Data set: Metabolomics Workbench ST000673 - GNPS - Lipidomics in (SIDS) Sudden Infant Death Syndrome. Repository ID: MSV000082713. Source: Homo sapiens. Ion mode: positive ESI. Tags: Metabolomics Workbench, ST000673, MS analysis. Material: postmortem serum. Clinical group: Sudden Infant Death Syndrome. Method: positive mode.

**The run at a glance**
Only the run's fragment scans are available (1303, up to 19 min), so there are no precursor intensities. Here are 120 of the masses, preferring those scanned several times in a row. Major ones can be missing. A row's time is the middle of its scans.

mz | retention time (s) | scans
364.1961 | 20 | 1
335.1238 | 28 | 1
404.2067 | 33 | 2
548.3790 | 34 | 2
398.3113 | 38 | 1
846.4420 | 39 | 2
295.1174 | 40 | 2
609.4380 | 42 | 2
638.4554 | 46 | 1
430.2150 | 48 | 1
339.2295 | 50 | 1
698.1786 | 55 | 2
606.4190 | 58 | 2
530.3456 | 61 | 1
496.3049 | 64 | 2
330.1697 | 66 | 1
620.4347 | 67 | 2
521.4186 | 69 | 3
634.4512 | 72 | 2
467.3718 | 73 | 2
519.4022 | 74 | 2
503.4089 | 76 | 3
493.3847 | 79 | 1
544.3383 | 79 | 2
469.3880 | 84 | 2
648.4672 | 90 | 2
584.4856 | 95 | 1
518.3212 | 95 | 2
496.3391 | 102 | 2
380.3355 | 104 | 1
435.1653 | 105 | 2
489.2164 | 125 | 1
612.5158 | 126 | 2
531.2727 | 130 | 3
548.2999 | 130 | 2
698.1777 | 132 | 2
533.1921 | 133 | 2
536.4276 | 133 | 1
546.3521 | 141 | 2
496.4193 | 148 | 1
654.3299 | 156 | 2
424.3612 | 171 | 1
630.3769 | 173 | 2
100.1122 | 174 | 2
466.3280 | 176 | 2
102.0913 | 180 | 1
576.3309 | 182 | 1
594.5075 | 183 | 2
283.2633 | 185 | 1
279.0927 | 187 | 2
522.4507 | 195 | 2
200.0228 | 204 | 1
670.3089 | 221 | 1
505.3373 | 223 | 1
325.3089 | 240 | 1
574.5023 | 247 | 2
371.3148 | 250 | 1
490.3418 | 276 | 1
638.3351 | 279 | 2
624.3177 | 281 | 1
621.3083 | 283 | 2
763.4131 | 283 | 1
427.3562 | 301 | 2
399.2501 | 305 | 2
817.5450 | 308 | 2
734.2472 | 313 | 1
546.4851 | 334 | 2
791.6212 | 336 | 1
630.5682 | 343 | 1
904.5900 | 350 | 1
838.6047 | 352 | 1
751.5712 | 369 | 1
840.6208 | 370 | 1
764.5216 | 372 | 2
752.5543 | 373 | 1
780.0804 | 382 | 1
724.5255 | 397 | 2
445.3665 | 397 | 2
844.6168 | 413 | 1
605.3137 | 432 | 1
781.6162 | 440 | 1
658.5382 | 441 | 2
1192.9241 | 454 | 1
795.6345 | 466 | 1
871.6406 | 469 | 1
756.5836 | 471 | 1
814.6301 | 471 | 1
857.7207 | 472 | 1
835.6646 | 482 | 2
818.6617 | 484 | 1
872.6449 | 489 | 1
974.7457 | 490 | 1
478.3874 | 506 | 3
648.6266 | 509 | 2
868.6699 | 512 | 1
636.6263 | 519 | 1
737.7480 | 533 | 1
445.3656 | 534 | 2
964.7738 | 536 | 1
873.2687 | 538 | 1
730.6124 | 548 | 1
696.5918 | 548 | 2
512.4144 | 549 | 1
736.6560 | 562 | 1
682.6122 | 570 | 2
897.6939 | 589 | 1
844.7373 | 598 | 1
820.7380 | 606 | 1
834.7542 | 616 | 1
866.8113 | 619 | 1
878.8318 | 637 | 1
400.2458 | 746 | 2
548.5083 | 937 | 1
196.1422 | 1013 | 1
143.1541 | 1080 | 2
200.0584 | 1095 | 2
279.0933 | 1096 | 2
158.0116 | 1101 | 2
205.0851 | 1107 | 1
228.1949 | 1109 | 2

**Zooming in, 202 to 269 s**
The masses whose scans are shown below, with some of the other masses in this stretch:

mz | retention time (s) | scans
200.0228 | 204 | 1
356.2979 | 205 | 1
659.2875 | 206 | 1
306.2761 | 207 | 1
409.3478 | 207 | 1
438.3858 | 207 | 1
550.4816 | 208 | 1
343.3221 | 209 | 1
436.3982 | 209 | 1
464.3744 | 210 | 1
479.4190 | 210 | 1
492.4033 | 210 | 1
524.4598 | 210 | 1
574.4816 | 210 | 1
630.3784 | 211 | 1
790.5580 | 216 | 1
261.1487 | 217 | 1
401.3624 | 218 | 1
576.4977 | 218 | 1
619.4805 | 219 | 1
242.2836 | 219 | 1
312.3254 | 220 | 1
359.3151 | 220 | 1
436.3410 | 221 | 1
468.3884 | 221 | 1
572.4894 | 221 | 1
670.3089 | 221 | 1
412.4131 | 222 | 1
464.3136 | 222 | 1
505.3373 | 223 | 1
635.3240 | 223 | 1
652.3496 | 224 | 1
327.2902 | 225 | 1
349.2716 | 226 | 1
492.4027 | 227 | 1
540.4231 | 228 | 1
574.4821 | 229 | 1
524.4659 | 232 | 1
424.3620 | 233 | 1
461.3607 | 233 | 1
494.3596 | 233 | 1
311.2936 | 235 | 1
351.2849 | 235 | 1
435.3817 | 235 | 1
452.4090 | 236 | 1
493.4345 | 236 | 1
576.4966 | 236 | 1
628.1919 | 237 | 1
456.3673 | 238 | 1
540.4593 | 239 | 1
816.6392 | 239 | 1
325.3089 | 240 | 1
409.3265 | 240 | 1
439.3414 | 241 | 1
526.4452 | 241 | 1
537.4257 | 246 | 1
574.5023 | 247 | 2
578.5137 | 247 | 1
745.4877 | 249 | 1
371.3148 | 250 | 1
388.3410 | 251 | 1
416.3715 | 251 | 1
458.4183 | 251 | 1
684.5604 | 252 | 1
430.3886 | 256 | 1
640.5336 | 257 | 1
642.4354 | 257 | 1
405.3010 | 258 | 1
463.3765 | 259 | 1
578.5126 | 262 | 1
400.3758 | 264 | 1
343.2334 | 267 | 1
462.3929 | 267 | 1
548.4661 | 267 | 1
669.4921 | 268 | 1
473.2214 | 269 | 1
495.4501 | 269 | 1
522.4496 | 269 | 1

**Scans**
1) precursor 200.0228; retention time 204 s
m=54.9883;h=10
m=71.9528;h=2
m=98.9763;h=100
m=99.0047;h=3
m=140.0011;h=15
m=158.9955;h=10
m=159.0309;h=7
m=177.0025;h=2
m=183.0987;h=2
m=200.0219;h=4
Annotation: Likely calcium adduct ion: CaC6H10NO4+.

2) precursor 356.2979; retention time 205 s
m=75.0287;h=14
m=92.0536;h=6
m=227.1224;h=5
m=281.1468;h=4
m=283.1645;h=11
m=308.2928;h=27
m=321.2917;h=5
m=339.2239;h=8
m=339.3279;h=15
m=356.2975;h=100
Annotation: Tentative composition C21H42NOS+.

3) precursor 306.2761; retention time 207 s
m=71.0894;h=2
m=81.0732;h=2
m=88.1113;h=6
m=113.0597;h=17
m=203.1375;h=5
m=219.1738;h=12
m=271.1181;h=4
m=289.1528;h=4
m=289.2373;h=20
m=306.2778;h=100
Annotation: By mass alone: 88.1113 C5H14N+. No confident formula. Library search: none.

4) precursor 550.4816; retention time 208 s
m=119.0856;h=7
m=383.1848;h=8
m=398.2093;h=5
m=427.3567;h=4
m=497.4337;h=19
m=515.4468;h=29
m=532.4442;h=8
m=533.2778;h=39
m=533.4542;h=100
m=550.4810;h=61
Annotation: Losses from the precursor: H2O + NH3 to 515.4468. By mass alone: 119.0856 C9H11+. No confident formula. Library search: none.

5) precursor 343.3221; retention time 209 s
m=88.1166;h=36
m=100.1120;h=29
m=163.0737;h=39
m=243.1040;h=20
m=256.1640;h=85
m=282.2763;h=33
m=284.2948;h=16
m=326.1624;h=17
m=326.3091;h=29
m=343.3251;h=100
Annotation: By mass alone: 100.1120 C6H14N+. No confident formula. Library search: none.

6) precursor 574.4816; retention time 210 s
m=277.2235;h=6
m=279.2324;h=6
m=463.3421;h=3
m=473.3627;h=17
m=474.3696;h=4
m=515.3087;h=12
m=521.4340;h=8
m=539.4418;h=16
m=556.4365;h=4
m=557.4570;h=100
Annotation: Ion formula C36H64NO4+; adduct and structure open.
Assigned peaks: 557.4570 = C36H61O4+ (NH3 lost); 521.4340 = C36H57O2+ (2 H2O + NH3 lost); 473.3627 = C30H49O4+; 279.2324 = C18H31O2+

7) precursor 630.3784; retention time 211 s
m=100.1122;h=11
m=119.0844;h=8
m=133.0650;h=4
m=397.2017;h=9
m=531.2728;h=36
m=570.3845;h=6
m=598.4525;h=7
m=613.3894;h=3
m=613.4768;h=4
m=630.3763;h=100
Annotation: By mass alone: 100.1122 C6H14N+. Candidate ion formulas, none certain: C39H52NO6+ 0.29. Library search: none.

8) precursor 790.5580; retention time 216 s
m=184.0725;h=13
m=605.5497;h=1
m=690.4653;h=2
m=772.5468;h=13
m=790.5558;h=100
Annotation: Tentative composition C42H81NO10P+. Likely class: Glycerophospholipids.
Assigned peaks: 790.5558 = precursor; 772.5468 = C42H79NO9P+ (H2O lost); 690.4653 = C40H67O7P+•; 605.5497 = C39H73O4+; 184.0725 = C5H15NO4P+

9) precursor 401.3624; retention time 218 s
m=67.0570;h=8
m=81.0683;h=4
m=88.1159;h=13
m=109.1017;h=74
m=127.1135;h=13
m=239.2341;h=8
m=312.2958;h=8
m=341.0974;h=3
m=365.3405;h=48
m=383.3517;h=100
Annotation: Losses from the precursor: H2O to 383.3517. Candidate ion formulas, none certain: C24H49O4+ 0.96. If right, neutral C24H48O4, [M+H]+. Assuming C24H49O4+: assigned product ions: 383.3517 C24H47O3+, 365.3405 C24H45O2+, 109.1017 C8H13+. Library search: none.

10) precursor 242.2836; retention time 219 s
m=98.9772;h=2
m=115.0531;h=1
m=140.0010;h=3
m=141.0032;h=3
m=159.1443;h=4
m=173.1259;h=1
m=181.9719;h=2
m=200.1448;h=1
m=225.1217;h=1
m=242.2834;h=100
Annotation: Tentative composition C16H36N+.

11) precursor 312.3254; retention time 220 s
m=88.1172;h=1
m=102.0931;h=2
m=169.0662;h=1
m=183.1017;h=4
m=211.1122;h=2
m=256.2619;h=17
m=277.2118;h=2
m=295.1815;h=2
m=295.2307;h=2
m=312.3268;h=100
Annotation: Ion formula C20H42NO+; adduct and structure open. This scan alone may not settle the call.

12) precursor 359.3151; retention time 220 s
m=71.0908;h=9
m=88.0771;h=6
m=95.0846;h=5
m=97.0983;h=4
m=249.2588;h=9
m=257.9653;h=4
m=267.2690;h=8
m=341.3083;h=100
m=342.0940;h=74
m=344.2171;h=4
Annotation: Ion formula C21H43O4+; adduct and structure open. This scan alone may not settle the call.

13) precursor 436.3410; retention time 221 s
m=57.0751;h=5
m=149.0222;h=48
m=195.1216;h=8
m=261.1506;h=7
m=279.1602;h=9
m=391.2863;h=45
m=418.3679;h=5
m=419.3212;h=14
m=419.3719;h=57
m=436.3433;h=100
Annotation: Ion formula C26H46NO4+; adduct and structure open. This scan alone may not settle the call.

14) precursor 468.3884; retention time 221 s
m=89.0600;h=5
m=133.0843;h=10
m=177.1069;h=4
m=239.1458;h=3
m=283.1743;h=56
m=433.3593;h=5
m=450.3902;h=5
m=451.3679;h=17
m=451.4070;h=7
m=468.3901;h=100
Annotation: Tentative composition C24H54NO7+. This spectrum alone may not be enough to confirm it.
Ranked candidates for C24H50O7 [M+NH4]+: CCCCCCCCCCOCC(C)OCC(C)OCCOCCOCCOCCO (in silico) 0.11; not listed 0.89
Assigned peaks: 468.3901 = precursor; 283.1743 = C12H27O7+

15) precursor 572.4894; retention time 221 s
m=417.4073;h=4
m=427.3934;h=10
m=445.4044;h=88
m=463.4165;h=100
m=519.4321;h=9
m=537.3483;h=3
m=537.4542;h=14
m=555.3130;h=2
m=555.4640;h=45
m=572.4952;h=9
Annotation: Losses from the precursor: NH3 to 555.4640, H2O + NH3 to 537.4542. Candidate ion formulas, none certain: C33H66NO6+ 0.62. If right, neutral C33H62O6, [M+NH4]+. Assuming C33H66NO6+: assigned ions: 555.4640 C33H63O6+, 537.4542 C33H61O5+, 463.4165 C30H55O3+, 445.4044 C30H53O2+, 427.3934 C30H51O+. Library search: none.

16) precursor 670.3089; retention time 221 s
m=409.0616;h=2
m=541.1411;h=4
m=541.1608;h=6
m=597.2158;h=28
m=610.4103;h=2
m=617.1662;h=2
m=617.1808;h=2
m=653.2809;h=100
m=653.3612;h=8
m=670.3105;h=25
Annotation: Candidate ion formulas, none certain: C32H48NO14+ 0.22. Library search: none.

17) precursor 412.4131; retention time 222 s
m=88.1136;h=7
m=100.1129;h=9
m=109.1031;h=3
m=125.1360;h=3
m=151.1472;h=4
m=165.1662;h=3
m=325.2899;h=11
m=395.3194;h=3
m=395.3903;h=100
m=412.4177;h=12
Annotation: Ion formula C26H54NO2+; adduct and structure open. This scan alone may not settle the call.
Assigned peaks: 412.4177 = precursor; 395.3903 = C26H51O2+ (NH3 lost); 100.1129 = C6H14N+

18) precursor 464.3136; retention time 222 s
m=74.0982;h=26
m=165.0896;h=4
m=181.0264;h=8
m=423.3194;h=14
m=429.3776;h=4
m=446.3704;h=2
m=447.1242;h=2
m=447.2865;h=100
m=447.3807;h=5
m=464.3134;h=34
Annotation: Candidate ion formulas, none certain: C23H47NO6P+ 0.36. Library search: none.

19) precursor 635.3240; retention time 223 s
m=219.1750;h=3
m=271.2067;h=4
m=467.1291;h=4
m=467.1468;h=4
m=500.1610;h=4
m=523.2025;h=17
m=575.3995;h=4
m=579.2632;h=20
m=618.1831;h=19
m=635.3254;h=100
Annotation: Losses from the precursor: C4H8 to 579.2632. No confident formula. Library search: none.

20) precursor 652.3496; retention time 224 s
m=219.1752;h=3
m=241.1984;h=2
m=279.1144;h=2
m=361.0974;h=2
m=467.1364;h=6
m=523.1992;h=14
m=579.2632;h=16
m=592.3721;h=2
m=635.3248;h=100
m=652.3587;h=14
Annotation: Tentative composition C34H56NO7P2+.
Assigned peaks: 652.3587 = precursor; 635.3248 = C34H53O7P2+ (NH3 lost); 579.2632 = C30H45O7P2+ (C4H11N lost); 523.1992 = C26H37O7P2+; 467.1364 = C22H29O7P2+

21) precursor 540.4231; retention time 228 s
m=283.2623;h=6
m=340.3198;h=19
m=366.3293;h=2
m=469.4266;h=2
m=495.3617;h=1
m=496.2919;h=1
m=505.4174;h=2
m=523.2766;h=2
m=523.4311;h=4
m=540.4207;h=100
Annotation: Candidate ion formulas, none certain: C31H58NO6+ 0.24. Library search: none.

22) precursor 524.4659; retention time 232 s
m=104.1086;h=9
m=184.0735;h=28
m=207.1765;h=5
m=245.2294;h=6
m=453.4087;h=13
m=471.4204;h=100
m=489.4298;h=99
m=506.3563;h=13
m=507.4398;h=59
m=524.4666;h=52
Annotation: Tentative composition C32H62NO4+.
Assigned peaks: 524.4666 = precursor; 507.4398 = C32H59O4+ (NH3 lost); 489.4298 = C32H57O3+ (H2O + NH3 lost); 471.4204 = C32H55O2+ (2 H2O + NH3 lost); 453.4087 = C32H53O+

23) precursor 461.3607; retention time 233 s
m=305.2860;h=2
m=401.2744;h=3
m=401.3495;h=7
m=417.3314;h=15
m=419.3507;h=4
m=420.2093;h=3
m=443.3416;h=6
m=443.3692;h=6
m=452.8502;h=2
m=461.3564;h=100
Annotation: Losses from the precursor: C2H2O to 419.3507. No confident formula. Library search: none.

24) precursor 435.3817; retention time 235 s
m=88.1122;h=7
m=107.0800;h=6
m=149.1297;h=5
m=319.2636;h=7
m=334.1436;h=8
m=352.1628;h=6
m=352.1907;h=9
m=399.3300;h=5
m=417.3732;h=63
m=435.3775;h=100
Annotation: Losses from the precursor: H2O to 417.3732. By mass alone: 88.1122 C5H14N+. No confident formula. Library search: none.

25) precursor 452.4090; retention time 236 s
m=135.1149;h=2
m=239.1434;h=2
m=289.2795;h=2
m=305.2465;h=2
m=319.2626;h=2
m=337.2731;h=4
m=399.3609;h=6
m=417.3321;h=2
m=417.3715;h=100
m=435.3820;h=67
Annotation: Ion C28H54NO3+, likely [M+NH4]+ of C28H50O3; structure open.
Ranked candidates for C28H50O3 [M+NH4]+: 15-(5-nonylfuran-2-yl)pentadecanoic acid, CCCCCCCCCc1ccc(CCCCCCCCCCCCCCC(=O)O)o1 0.40; not listed 0.60
Assigned peaks: 435.3820 = C28H51O3+ (NH3 lost); 417.3715 = C28H49O2+ (H2O + NH3 lost); 399.3609 = C28H47O+ (2 H2O + NH3 lost)

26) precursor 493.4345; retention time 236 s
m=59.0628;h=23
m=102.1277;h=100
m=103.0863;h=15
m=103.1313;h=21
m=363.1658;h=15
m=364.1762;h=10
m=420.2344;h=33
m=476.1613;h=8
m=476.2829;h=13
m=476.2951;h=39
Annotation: Tentative composition C30H57N2O3+. This ion alone may not settle the call.

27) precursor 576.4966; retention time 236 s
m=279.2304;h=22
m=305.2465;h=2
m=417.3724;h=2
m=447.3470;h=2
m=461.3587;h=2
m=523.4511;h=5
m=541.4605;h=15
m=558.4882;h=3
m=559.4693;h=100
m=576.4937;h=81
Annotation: Losses from the precursor: H2O + NH3 to 541.4605. Candidate ion formulas, none certain: C34H67NNaO4+ 0.16. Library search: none.

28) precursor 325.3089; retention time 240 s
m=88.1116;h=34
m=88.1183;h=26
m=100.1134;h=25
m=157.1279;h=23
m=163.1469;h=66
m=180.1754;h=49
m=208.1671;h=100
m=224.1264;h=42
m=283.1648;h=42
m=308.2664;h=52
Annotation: Tentative composition C21H41O2+. This ion alone may not settle the call.

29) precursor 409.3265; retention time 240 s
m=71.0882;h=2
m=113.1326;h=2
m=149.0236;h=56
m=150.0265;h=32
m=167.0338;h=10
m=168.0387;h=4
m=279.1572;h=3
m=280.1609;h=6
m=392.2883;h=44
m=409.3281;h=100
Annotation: Tentative composition C23H46NaO4+. This ion alone may not settle the call.

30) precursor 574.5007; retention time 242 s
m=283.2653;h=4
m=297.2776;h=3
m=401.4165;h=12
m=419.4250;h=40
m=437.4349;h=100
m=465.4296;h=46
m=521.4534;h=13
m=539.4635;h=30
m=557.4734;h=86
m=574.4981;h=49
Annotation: Ion C33H68NO6+, likely [M+NH4]+ of C33H64O6; structure open.

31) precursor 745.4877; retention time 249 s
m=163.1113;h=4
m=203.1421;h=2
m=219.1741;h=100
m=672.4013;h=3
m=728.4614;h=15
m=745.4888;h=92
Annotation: Tentatively CC(C)(C)c1cc(Cn2c(=O)n(Cc3cc(C(C)(C)C)c(O)c(C(C)(C)C)c3)c(=O)n(Cc3cc(C(C)(C)C)c(O)c(C(C)(C)C)c3)c2=O)ccc1O (C44H61N3O6, [M+NH4]+). Likely class: Benzene and substituted derivatives.
Ranked candidates for C44H61N3O6 [M+NH4]+: CC(C)(C)c1cc(Cn2c(=O)n(Cc3cc(C(C)(C)C)c(O)c(C(C)(C)C)c3)c(=O)n(Cc3cc(C(C)(C)C)c(O)c(C(C)(C)C)c3)c2=O)ccc1O 0.67; not listed 0.33
Assigned peaks: 745.4888 = precursor; 728.4614 = C44H62N3O6+ (NH3 lost); 219.1741 = C15H23O+; 163.1113 = C11H15O+

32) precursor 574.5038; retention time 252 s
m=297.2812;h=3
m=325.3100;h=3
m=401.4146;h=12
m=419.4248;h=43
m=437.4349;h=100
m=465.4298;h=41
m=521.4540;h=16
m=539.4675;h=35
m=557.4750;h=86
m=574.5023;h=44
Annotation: Ion C33H68NO6+, likely [M+NH4]+ of C33H64O6; structure open. Likely class: Fatty Acyls.
Assigned peaks: 574.5023 = precursor; 539.4675 = C33H63O5+ (H2O + NH3 lost); 465.4298 = C30H57O3+; 437.4349 = C29H57O2+

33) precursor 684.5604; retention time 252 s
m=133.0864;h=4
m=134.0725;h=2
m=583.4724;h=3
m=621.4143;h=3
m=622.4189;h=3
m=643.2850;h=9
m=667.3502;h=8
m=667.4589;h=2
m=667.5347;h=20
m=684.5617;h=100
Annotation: Losses from the precursor: NH3 to 667.5347. By mass alone: 133.0864 C6H13O3+. Commonly read as 133.0864 (polyethylene glycol unit), though other structures fit. No confident formula. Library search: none.

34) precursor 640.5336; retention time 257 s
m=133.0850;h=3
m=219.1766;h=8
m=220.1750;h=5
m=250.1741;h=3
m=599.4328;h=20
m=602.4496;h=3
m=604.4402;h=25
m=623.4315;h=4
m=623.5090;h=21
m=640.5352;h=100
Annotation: Losses from the precursor: NH3 to 623.5090. No confident formula. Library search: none.

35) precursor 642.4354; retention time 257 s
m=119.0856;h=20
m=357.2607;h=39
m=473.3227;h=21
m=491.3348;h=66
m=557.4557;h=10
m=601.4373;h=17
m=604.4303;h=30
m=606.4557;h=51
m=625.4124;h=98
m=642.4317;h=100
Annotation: Losses from the precursor: NH3 to 625.4124. By mass alone: 119.0856 C9H11+. No confident formula. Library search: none.

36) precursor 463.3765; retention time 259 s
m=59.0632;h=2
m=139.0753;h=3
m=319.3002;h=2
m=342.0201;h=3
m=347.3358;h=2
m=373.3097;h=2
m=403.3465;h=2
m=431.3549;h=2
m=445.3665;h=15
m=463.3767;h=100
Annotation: Tentative composition C29H51O4+.
Ranked candidates for C29H50O4 [M+H]+: Alpha-Tocospiro A, CC(=O)C1(O)C(C)=C(C)C(=O)C12CCC(C)(CCCC(C)CCCC(C)CCCC(C)C)O2 0.15; CC(C)CCCC(C)C1CCC2C3CCC4(O)CC(O)C(CC(=O)O)CC4(C)C3CCC12C 0.10; 2-hexyl-3-hydroxy-5-phenylmethoxyhexadecanoic acid, CCCCCCCCCCCC(CC(O)C(CCCCCC)C(=O)O)OCc1ccccc1 0.05; not listed 0.70
Assigned peaks: 463.3767 = precursor; 445.3665 = C29H49O3+ (H2O lost); 373.3097 = C25H41O2+ (C4H10O2 lost); 319.3002 = C22H39O+; 139.0753 = C8H11O2+

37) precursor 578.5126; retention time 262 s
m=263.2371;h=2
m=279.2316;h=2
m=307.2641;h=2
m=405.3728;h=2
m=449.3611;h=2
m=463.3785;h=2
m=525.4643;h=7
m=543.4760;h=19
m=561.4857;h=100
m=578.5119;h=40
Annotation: Ion C36H68NO4+, likely [M+NH4]+ of C36H64O4; structure open. Likely class: Fatty Acyls.
Assigned peaks: 578.5119 = precursor; 561.4857 = C36H65O4+ (NH3 lost); 543.4760 = C36H63O3+ (H2O + NH3 lost); 525.4643 = C36H61O2+ (2 H2O + NH3 lost)

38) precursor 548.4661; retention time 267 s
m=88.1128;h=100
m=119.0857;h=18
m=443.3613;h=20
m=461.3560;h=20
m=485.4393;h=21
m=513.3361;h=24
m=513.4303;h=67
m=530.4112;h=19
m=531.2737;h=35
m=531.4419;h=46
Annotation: Tentative composition C34H62NO4+.
Assigned peaks: 531.4419 = C34H59O4+ (NH3 lost); 513.4303 = C34H57O3+ (H2O + NH3 lost); 119.0857 = C9H11+; 88.1128 = C5H14N+

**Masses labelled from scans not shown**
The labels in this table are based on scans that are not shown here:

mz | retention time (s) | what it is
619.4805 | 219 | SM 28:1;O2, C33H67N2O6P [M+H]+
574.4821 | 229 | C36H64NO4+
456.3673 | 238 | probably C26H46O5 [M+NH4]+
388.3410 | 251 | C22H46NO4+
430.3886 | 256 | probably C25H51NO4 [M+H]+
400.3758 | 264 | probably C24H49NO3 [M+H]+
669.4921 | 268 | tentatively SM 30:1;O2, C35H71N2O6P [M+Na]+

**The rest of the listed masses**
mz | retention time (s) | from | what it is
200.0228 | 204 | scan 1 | probably a calcium adduct ion
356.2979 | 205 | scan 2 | tentatively C21H42NOS+
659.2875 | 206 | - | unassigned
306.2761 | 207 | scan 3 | unassigned
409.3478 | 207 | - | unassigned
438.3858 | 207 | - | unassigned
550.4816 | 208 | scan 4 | unassigned
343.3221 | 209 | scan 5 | unassigned
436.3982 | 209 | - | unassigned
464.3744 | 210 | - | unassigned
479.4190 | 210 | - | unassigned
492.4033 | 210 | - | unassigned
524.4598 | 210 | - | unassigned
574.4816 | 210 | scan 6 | C36H64NO4+
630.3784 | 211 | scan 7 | unassigned
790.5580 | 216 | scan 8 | tentatively C42H81NO10P+
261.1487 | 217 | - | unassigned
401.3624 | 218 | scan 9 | unassigned
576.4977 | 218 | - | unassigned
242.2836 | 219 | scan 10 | tentatively C16H36N+
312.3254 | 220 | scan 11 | probably C20H42NO+
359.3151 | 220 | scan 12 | probably C21H43O4+
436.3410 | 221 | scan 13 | probably C26H46NO4+
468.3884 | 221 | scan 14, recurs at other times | tentatively C24H54NO7+ (perhaps background, or a peak's tail)
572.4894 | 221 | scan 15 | unassigned
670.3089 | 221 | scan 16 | unassigned
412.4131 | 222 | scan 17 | probably C26H54NO2+
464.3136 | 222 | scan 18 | unassigned
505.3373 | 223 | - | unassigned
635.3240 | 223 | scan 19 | unassigned
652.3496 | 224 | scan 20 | tentatively C34H56NO7P2+
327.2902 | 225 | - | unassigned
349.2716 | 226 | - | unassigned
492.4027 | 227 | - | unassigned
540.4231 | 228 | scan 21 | unassigned
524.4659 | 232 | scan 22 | tentatively C32H62NO4+
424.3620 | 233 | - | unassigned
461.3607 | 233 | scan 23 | unassigned
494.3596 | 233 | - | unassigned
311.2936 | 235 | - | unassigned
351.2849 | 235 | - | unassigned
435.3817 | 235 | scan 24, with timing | probably [M+H]+ of the molecule that gives 452.4090 (C28H50O3)
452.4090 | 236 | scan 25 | probably C28H50O3 [M+NH4]+
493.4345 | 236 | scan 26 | tentatively C30H57N2O3+
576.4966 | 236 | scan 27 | unassigned
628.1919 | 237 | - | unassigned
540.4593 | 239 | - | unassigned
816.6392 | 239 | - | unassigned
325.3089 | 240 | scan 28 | tentatively C21H41O2+
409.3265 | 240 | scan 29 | tentatively C23H46NaO4+
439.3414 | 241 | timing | probably [M+H]+ of the molecule that gives 456.3673 (C26H46O5)
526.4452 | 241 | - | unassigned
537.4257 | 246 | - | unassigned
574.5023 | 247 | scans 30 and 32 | probably C33H64O6 [M+NH4]+
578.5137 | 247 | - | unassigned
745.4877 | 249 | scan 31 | tentatively CC(C)(C)c1cc(Cn2c(=O)n(Cc3cc(C(C)(C)C)c(O)c(C(C)(C)C)c3)c(=O)n(Cc3cc(C(C)(C)C)c(O)c(C(C)(C)C)c3)c2=O)ccc1O, C44H61N3O6 [M+NH4]+, usually a lab contaminant
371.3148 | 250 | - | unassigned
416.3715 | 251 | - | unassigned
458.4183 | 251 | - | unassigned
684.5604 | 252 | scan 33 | unassigned
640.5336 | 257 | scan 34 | unassigned
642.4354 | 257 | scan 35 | unassigned
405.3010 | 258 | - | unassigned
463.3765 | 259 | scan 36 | tentatively C29H51O4+
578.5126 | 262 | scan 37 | probably C36H64O4 [M+NH4]+
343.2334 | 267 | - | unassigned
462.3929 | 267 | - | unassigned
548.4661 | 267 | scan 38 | tentatively C34H62NO4+
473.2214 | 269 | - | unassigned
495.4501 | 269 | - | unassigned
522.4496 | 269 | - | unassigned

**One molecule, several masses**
- At 236 s, 2 masses probably come from one molecule, C28H50O3: 452.4090 [M+NH4]+ and 435.3817 [M+H]+.
- At 238 s, 2 masses probably come from one molecule, C26H46O5: 456.3673 [M+NH4]+ and 439.3414 [M+H]+.